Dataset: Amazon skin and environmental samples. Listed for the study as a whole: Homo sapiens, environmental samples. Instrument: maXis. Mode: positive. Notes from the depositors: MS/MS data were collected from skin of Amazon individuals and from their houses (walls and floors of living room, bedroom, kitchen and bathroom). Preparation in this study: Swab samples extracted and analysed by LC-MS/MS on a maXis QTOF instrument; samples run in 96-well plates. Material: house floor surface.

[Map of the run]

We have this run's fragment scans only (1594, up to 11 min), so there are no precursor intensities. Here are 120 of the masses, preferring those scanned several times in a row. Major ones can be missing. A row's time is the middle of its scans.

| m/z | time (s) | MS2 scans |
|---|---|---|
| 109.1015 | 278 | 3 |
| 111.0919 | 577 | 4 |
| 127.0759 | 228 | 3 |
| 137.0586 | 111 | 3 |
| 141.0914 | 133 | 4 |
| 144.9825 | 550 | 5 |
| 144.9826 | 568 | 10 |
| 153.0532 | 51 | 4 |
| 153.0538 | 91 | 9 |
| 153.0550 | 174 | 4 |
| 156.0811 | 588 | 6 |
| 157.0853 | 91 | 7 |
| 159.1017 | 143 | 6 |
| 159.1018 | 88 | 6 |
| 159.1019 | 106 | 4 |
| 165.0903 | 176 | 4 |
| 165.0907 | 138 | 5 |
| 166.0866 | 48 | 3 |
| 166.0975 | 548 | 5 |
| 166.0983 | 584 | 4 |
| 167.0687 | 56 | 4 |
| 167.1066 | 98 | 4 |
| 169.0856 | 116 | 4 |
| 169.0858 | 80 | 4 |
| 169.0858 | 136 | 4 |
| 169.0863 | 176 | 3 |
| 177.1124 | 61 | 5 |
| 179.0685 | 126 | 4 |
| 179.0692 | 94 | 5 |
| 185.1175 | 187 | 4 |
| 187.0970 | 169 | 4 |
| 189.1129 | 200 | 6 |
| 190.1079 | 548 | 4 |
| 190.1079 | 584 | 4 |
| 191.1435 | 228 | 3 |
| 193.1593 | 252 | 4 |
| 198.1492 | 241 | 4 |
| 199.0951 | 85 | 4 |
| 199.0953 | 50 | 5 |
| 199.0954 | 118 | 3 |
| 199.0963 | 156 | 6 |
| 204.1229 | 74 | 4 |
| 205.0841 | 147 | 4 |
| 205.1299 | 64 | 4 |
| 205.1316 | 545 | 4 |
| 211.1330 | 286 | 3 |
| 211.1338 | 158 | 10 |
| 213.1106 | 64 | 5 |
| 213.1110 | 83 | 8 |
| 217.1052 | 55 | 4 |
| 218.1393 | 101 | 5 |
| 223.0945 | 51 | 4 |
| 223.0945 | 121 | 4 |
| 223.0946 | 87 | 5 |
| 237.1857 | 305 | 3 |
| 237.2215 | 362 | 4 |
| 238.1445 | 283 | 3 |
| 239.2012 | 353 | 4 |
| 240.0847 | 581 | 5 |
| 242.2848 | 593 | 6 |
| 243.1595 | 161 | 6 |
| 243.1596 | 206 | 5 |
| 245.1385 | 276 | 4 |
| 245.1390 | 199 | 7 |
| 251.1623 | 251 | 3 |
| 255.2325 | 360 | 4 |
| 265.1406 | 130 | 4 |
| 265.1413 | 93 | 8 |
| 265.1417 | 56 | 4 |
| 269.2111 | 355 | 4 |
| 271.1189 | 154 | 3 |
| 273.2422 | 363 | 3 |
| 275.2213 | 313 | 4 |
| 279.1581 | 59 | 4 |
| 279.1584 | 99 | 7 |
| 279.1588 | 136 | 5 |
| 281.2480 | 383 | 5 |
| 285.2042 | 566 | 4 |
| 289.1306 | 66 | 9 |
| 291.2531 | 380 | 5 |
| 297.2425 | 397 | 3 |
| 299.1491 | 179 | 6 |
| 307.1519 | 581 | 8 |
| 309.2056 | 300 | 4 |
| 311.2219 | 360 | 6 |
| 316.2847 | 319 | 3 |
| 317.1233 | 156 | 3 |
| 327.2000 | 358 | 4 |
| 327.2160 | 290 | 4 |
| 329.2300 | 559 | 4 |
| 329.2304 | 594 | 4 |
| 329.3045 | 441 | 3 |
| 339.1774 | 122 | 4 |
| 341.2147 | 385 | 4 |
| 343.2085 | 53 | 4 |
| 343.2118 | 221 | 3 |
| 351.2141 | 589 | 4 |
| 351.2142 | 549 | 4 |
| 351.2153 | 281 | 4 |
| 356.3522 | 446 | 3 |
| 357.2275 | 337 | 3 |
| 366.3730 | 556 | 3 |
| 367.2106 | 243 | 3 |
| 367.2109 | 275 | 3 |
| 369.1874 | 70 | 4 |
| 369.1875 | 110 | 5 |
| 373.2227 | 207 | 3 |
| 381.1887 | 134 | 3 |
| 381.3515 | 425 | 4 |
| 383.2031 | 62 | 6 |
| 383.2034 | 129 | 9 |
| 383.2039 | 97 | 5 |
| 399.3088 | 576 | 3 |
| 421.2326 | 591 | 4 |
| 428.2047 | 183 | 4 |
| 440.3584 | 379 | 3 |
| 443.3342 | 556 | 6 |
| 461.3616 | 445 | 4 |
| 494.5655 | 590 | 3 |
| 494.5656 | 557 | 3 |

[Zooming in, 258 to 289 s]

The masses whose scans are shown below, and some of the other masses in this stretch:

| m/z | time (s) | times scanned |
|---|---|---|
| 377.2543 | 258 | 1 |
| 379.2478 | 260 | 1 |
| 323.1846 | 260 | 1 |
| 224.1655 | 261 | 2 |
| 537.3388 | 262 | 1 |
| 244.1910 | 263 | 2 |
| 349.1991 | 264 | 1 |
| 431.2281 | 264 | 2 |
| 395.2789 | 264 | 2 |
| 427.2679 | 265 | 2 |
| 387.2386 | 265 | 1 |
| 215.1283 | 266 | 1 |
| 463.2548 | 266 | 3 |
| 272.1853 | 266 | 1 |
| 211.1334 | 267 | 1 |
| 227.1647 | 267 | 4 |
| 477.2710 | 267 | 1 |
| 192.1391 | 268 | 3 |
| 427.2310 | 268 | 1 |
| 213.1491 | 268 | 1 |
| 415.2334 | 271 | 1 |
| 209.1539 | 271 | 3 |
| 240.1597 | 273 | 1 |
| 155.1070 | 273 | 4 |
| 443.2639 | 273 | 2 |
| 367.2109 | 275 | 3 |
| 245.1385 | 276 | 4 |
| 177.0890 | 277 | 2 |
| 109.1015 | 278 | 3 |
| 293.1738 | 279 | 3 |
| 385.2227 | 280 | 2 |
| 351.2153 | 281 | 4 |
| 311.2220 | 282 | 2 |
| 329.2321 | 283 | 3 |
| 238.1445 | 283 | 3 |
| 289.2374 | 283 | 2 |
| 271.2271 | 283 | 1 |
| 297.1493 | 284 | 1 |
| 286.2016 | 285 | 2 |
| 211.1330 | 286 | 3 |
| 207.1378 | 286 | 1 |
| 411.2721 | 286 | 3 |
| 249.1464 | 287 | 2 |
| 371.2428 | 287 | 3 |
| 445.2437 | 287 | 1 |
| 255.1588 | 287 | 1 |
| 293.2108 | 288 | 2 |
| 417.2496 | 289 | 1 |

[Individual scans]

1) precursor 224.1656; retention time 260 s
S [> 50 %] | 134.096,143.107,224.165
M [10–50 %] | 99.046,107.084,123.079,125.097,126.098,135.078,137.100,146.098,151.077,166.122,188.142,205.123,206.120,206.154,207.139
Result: Composition C13H22NO2+; not identified further. Confidence 0.93.
Peaks: 224.165 C13H22NO2+ precursor; 207.139 C13H19O2+; 206.154 C13H20NO+; 188.142 C13H18N+; 166.122 C10H16NO+; 143.107 C8H15O2+; 134.096 C9H12N+; 125.097 C8H13O+; 107.084 C8H11+

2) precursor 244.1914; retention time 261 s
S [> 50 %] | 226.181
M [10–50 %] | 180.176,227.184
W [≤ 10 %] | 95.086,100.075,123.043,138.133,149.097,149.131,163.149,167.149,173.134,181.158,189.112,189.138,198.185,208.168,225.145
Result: Ion C13H26NO3+, likely [M+H]+ of C13H25NO3; structure open. Confidence 0.91.
Peaks: 226.181 C13H24NO2+; 198.185 C12H24NO+; 181.158 C12H21O+; 173.134 C13H17+; 163.149 C12H19+; 123.043 C7H7O2+; 100.075 C5H10NO+; 95.086 C7H11+

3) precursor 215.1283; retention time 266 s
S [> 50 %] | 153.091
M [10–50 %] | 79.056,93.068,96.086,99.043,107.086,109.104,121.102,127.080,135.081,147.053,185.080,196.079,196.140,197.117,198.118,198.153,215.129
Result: Composition C11H19O4+; not identified further. Confidence 0.94.
Peaks: 215.129 C11H19O4+ precursor; 197.117 C11H17O3+; 185.080 C9H13O4+; 153.091 C9H13O2+; 135.081 C9H11O+; 121.102 C9H13+; 107.086 C8H11+

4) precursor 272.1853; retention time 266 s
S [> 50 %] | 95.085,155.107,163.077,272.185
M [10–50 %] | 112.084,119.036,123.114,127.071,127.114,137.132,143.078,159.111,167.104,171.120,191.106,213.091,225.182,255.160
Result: Best ion formula, uncertain: C14H26NO4+. Much of the strong signal is not assigned to this ion.

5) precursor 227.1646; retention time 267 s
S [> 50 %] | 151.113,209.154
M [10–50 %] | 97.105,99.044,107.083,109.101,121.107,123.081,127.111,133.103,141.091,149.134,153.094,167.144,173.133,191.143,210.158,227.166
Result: Composition C13H23O3+; not identified further. Confidence 0.99.
Peaks: 227.166 C13H23O3+ precursor; 209.154 C13H21O2+; 191.143 C13H19O+; 173.133 C13H17+; 167.144 C11H19O+; 151.113 C10H15O+; 141.091 C8H13O2+; 127.111 C8H15O+; 123.081 C8H11O+; 109.101 C8H13+; 99.044 C5H7O2+

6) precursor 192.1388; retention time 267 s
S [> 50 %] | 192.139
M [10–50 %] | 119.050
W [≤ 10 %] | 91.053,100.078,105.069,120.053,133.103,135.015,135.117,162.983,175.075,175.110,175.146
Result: Composition C12H18NO+; not identified further. Confidence 1.00.
Peaks: 192.139 C12H18NO+ precursor; 135.117 C10H15+; 119.050 C8H7O+; 91.053 C7H7+

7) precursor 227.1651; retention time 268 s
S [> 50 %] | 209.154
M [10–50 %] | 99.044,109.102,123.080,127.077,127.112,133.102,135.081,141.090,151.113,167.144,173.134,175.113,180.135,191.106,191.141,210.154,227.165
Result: Composition C13H23O3+; not identified further. Confidence 0.95.
Peaks: 227.165 C13H23O3+ precursor; 209.154 C13H21O2+; 175.113 C12H15O+; 167.144 C11H19O+; 151.113 C10H15O+; 127.112 C8H15O+; 123.080 C8H11O+; 109.102 C8H13+; 99.044 C5H7O2+

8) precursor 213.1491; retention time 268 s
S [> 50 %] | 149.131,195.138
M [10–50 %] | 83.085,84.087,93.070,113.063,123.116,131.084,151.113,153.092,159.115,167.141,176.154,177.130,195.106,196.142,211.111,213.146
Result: Composition C12H21O3+; not identified further. Much of the strong signal is not assigned to this ion.

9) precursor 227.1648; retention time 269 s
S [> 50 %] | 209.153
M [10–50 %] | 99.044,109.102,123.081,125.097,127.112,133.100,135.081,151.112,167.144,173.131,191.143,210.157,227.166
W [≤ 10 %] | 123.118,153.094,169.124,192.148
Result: Composition C13H23O3+; not identified further. Confidence 1.00.
Peaks: 227.166 C13H23O3+ precursor; 209.153 C13H21O2+; 191.143 C13H19O+; 173.131 C13H17+; 167.144 C11H19O+; 151.112 C10H15O+; 133.100 C10H13+; 127.112 C8H15O+; 123.118 C9H15+; 123.081 C8H11O+; 109.102 C8H13+; 99.044 C5H7O2+

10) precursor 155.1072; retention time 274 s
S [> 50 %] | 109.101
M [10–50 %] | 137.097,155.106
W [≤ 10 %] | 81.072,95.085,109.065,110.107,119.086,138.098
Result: Composition C9H15O2+; not identified further. Confidence 1.00.
Peaks: 155.106 C9H15O2+ precursor; 137.097 C9H13O+; 119.086 C9H11+; 109.101 C8H13+; 109.065 C7H9O+; 95.085 C7H11+

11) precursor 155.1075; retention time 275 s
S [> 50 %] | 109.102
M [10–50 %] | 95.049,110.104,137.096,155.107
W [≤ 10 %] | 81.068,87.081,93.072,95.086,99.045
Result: Ion C9H15O2+, likely [M+H]+ of C9H14O2; structure open. Confidence 0.97.
Ranked candidates for C9H14O2 [M+H]+: 0.43 2-nonen-4-olide, CCCCCC1C=CC(=O)O1; 0.05 2-butan-2-yl-2,3-dihydropyran-6-one, CCC(C)C1CC=CC(=O)O1; 0.03 2-butyl-3-methyl-2H-furan-5-one, CCCCC1OC(=O)C=C1C; 0.49 not listed
Peaks: 155.107 C9H15O2+ precursor; 137.096 C9H13O+; 109.102 C8H13+; 99.045 C5H7O2+; 95.086 C7H11+; 95.049 C6H7O+; 87.081 C5H11O+

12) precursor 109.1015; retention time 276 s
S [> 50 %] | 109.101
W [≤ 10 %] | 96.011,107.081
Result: Best ion formula, uncertain: C8H13+. Possibly formed in the source.

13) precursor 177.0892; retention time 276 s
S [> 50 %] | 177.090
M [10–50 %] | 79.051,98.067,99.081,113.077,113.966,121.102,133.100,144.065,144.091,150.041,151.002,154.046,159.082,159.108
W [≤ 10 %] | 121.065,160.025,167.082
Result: Best ion formula, uncertain: C9H14NaO2+. A better scan would help confirm this.

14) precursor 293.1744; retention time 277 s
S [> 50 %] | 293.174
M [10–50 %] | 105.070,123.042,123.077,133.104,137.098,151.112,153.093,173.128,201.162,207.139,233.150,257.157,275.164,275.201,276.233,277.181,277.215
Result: Best ion formula, uncertain: C17H25O4+.

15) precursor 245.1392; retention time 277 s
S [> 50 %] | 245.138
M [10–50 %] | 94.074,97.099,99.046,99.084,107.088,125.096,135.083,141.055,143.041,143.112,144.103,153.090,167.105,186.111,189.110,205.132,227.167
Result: Best ion formula, uncertain: C12H21O5+. A better scan would help confirm this. Much of the strong signal is not assigned to this ion.

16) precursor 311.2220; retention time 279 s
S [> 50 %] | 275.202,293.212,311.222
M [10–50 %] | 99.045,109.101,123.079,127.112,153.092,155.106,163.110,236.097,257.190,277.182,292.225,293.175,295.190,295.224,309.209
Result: Composition C18H31O4+; not identified further.

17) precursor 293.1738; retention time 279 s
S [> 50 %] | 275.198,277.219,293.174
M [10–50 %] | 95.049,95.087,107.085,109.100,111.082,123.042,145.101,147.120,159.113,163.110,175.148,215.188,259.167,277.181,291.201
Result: Best ion formula, uncertain: C17H25O4+. A better scan would help confirm this.

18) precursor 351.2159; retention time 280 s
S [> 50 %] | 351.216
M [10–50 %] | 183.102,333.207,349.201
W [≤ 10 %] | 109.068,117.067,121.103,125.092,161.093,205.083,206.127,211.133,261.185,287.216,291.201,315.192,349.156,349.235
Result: Composition C18H32NaO5+; not identified further. This ion alone may not settle the call.

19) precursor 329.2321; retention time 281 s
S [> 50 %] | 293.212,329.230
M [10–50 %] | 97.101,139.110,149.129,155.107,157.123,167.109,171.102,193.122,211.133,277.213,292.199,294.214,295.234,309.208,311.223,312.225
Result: Composition C18H33O5+; not identified further. Confidence 0.94.
Peaks: 329.230 C18H33O5+ precursor; 311.223 C18H31O4+; 293.212 C18H29O3+; 211.133 C12H19O3+; 171.102 C9H15O3+; 157.123 C9H17O2+; 155.107 C9H15O2+; 97.101 C7H13+

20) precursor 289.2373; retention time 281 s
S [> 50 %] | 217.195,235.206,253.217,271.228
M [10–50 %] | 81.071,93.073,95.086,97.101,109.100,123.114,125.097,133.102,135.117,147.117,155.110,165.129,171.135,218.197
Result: Ion C16H33O4+, likely [M+H]+ of C16H32O4; structure open. Confidence 0.99.
Ranked candidates for C16H32O4 [M+H]+: 0.08 10,16-dihydroxyhexadecanoic acid, O=C(O)CCCCCCCCC(O)CCCCCCO; 0.03 8,16-dihydroxyhexadecanoic acid, O=C(O)CCCCCCC(O)CCCCCCCCO; 0.89 not listed
Peaks: 271.228 C16H31O3+; 253.217 C16H29O2+; 235.206 C16H27O+; 217.195 C16H25+; 147.117 C11H15+; 135.117 C10H15+; 133.102 C10H13+; 125.097 C8H13O+; 109.100 C8H13+; 97.101 C7H13+; 95.086 C7H11+; 81.071 C6H9+

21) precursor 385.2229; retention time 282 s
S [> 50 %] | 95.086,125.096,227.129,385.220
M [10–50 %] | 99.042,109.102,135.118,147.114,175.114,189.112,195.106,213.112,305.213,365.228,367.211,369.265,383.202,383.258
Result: Ion C20H33O7+, likely [M+H]+ of C20H32O7; structure open.

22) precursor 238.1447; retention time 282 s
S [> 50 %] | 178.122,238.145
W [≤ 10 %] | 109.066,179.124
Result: Ion C13H20NO3+, likely [M+H]+ of C13H19NO3; structure open. Confidence 0.73.
Peaks: 238.145 C13H20NO3+ precursor; 178.122 C11H16NO+; 109.066 C7H9O+

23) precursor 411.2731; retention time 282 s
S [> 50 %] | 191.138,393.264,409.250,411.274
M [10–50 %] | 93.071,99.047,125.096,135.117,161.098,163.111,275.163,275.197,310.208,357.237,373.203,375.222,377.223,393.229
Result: Best ion formula, uncertain: C23H39O6+. A better scan would help confirm this.

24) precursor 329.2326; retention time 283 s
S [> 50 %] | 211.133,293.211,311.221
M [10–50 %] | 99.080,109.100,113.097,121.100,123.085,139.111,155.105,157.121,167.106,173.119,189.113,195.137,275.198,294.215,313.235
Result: Ion C18H33O5+, likely [M+H]+ of C18H32O5; structure open. Confidence 0.81.
Peaks: 311.221 C18H31O4+; 293.211 C18H29O3+; 211.133 C12H19O3+; 195.137 C12H19O2+; 189.113 C9H17O4+; 167.106 C10H15O2+; 121.100 C9H13+; 113.097 C7H13O+; 99.080 C6H11O+

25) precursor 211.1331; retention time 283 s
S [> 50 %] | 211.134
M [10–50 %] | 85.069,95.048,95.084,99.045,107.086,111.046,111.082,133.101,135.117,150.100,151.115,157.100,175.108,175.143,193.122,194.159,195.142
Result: Composition C12H19O3+; not identified further.

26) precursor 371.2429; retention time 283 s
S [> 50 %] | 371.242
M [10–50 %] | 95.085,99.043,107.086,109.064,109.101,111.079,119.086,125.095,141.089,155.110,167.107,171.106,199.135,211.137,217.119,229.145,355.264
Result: Best ion formula, uncertain: C20H35O6+.

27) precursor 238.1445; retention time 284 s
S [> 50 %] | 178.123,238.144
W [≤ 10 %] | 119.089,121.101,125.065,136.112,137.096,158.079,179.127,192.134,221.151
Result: Ion C13H20NO3+, likely [M+H]+ of C13H19NO3; structure open. Confidence 0.72.
Peaks: 238.144 C13H20NO3+ precursor; 178.123 C11H16NO+; 137.096 C9H13O+; 136.112 C9H14N+; 121.101 C9H13+

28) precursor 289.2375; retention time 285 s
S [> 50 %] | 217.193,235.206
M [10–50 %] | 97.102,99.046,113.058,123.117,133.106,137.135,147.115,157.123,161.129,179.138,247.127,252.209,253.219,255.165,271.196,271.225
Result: Ion C16H33O4+, likely [M+H]+ of C16H32O4; structure open.

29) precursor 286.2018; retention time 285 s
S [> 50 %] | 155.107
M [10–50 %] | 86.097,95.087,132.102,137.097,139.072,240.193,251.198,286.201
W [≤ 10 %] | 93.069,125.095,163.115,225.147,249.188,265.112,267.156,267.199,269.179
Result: Composition C15H28NO4+; not identified further. Confidence 0.98. Class: Carboxylic acids and derivatives.
Peaks: 286.201 C15H28NO4+ precursor; 225.147 C13H21O3+; 155.107 C9H15O2+; 137.097 C9H13O+; 132.102 C6H14NO2+; 125.095 C8H13O+; 93.069 C7H9+; 86.097 C5H12N+

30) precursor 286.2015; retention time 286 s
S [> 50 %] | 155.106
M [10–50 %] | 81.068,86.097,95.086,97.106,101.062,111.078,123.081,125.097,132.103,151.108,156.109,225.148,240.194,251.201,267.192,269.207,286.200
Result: Composition C15H28NO4+; not identified further.

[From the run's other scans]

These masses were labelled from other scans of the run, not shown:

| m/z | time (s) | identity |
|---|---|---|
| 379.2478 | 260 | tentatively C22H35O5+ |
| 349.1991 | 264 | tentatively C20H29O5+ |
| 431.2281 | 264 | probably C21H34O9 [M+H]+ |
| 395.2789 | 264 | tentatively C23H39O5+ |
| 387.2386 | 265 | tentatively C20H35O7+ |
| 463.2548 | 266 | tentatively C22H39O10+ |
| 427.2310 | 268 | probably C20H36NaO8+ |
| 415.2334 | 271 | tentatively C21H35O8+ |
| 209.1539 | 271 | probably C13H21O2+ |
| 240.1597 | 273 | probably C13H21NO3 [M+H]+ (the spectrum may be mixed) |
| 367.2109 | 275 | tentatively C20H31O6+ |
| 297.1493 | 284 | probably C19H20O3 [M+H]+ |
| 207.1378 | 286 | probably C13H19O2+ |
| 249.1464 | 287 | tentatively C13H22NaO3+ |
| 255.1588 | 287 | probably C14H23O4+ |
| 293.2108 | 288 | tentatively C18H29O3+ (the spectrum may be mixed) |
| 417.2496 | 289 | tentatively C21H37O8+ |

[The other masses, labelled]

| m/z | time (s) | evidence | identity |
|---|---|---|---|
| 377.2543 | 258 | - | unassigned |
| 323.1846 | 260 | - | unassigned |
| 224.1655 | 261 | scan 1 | C13H22NO2+ |
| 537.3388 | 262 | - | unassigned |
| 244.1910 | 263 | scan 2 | probably C13H25NO3 [M+H]+ |
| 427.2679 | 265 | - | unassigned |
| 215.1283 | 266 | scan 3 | C11H19O4+ |
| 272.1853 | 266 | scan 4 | tentatively C14H26NO4+ (the spectrum may be mixed) |
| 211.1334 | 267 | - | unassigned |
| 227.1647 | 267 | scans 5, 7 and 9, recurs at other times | C13H23O3+ (perhaps background, or a peak's tail) |
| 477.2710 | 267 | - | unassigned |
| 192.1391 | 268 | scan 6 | C12H18NO+ |
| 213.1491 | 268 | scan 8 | probably C12H21O3+ (the spectrum may be mixed) |
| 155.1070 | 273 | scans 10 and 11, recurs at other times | probably C9H14O2 [M+H]+ (perhaps background, or a peak's tail) |
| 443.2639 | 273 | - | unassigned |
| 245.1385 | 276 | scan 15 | tentatively C12H21O5+ (the spectrum may be mixed) |
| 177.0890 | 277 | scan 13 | tentatively C9H14NaO2+ |
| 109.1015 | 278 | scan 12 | tentatively C8H13+ |
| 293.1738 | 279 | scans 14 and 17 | tentatively C17H25O4+ |
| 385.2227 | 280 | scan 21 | probably C20H32O7 [M+H]+ |
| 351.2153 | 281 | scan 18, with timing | probably [M+Na]+ of the molecule that gives 329.2321 (C18H32O5) |
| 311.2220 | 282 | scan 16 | probably C18H31O4+ |
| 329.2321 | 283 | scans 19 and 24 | probably C18H32O5 [M+H]+ |
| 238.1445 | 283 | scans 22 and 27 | probably C13H19NO3 [M+H]+ |
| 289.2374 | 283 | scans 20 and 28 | probably C16H32O4 [M+H]+ |
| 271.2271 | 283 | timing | probably [M+H-H2O]+ of the molecule that gives 289.2374 (C16H32O4) |
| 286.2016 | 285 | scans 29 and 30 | C15H28NO4+ |
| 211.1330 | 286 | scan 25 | probably C12H19O3+ |
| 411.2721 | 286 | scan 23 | tentatively C23H39O6+ |
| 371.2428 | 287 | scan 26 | tentatively C20H35O6+ |
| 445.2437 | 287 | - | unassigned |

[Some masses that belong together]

- At 283 s, 2 masses probably come from one molecule, C18H32O5: 329.2321 [M+H]+ and 351.2153 [M+Na]+.
- At 283 s, 2 masses probably come from one molecule, C16H32O4: 289.2374 [M+H]+ and 271.2271 [M+H-H2O]+.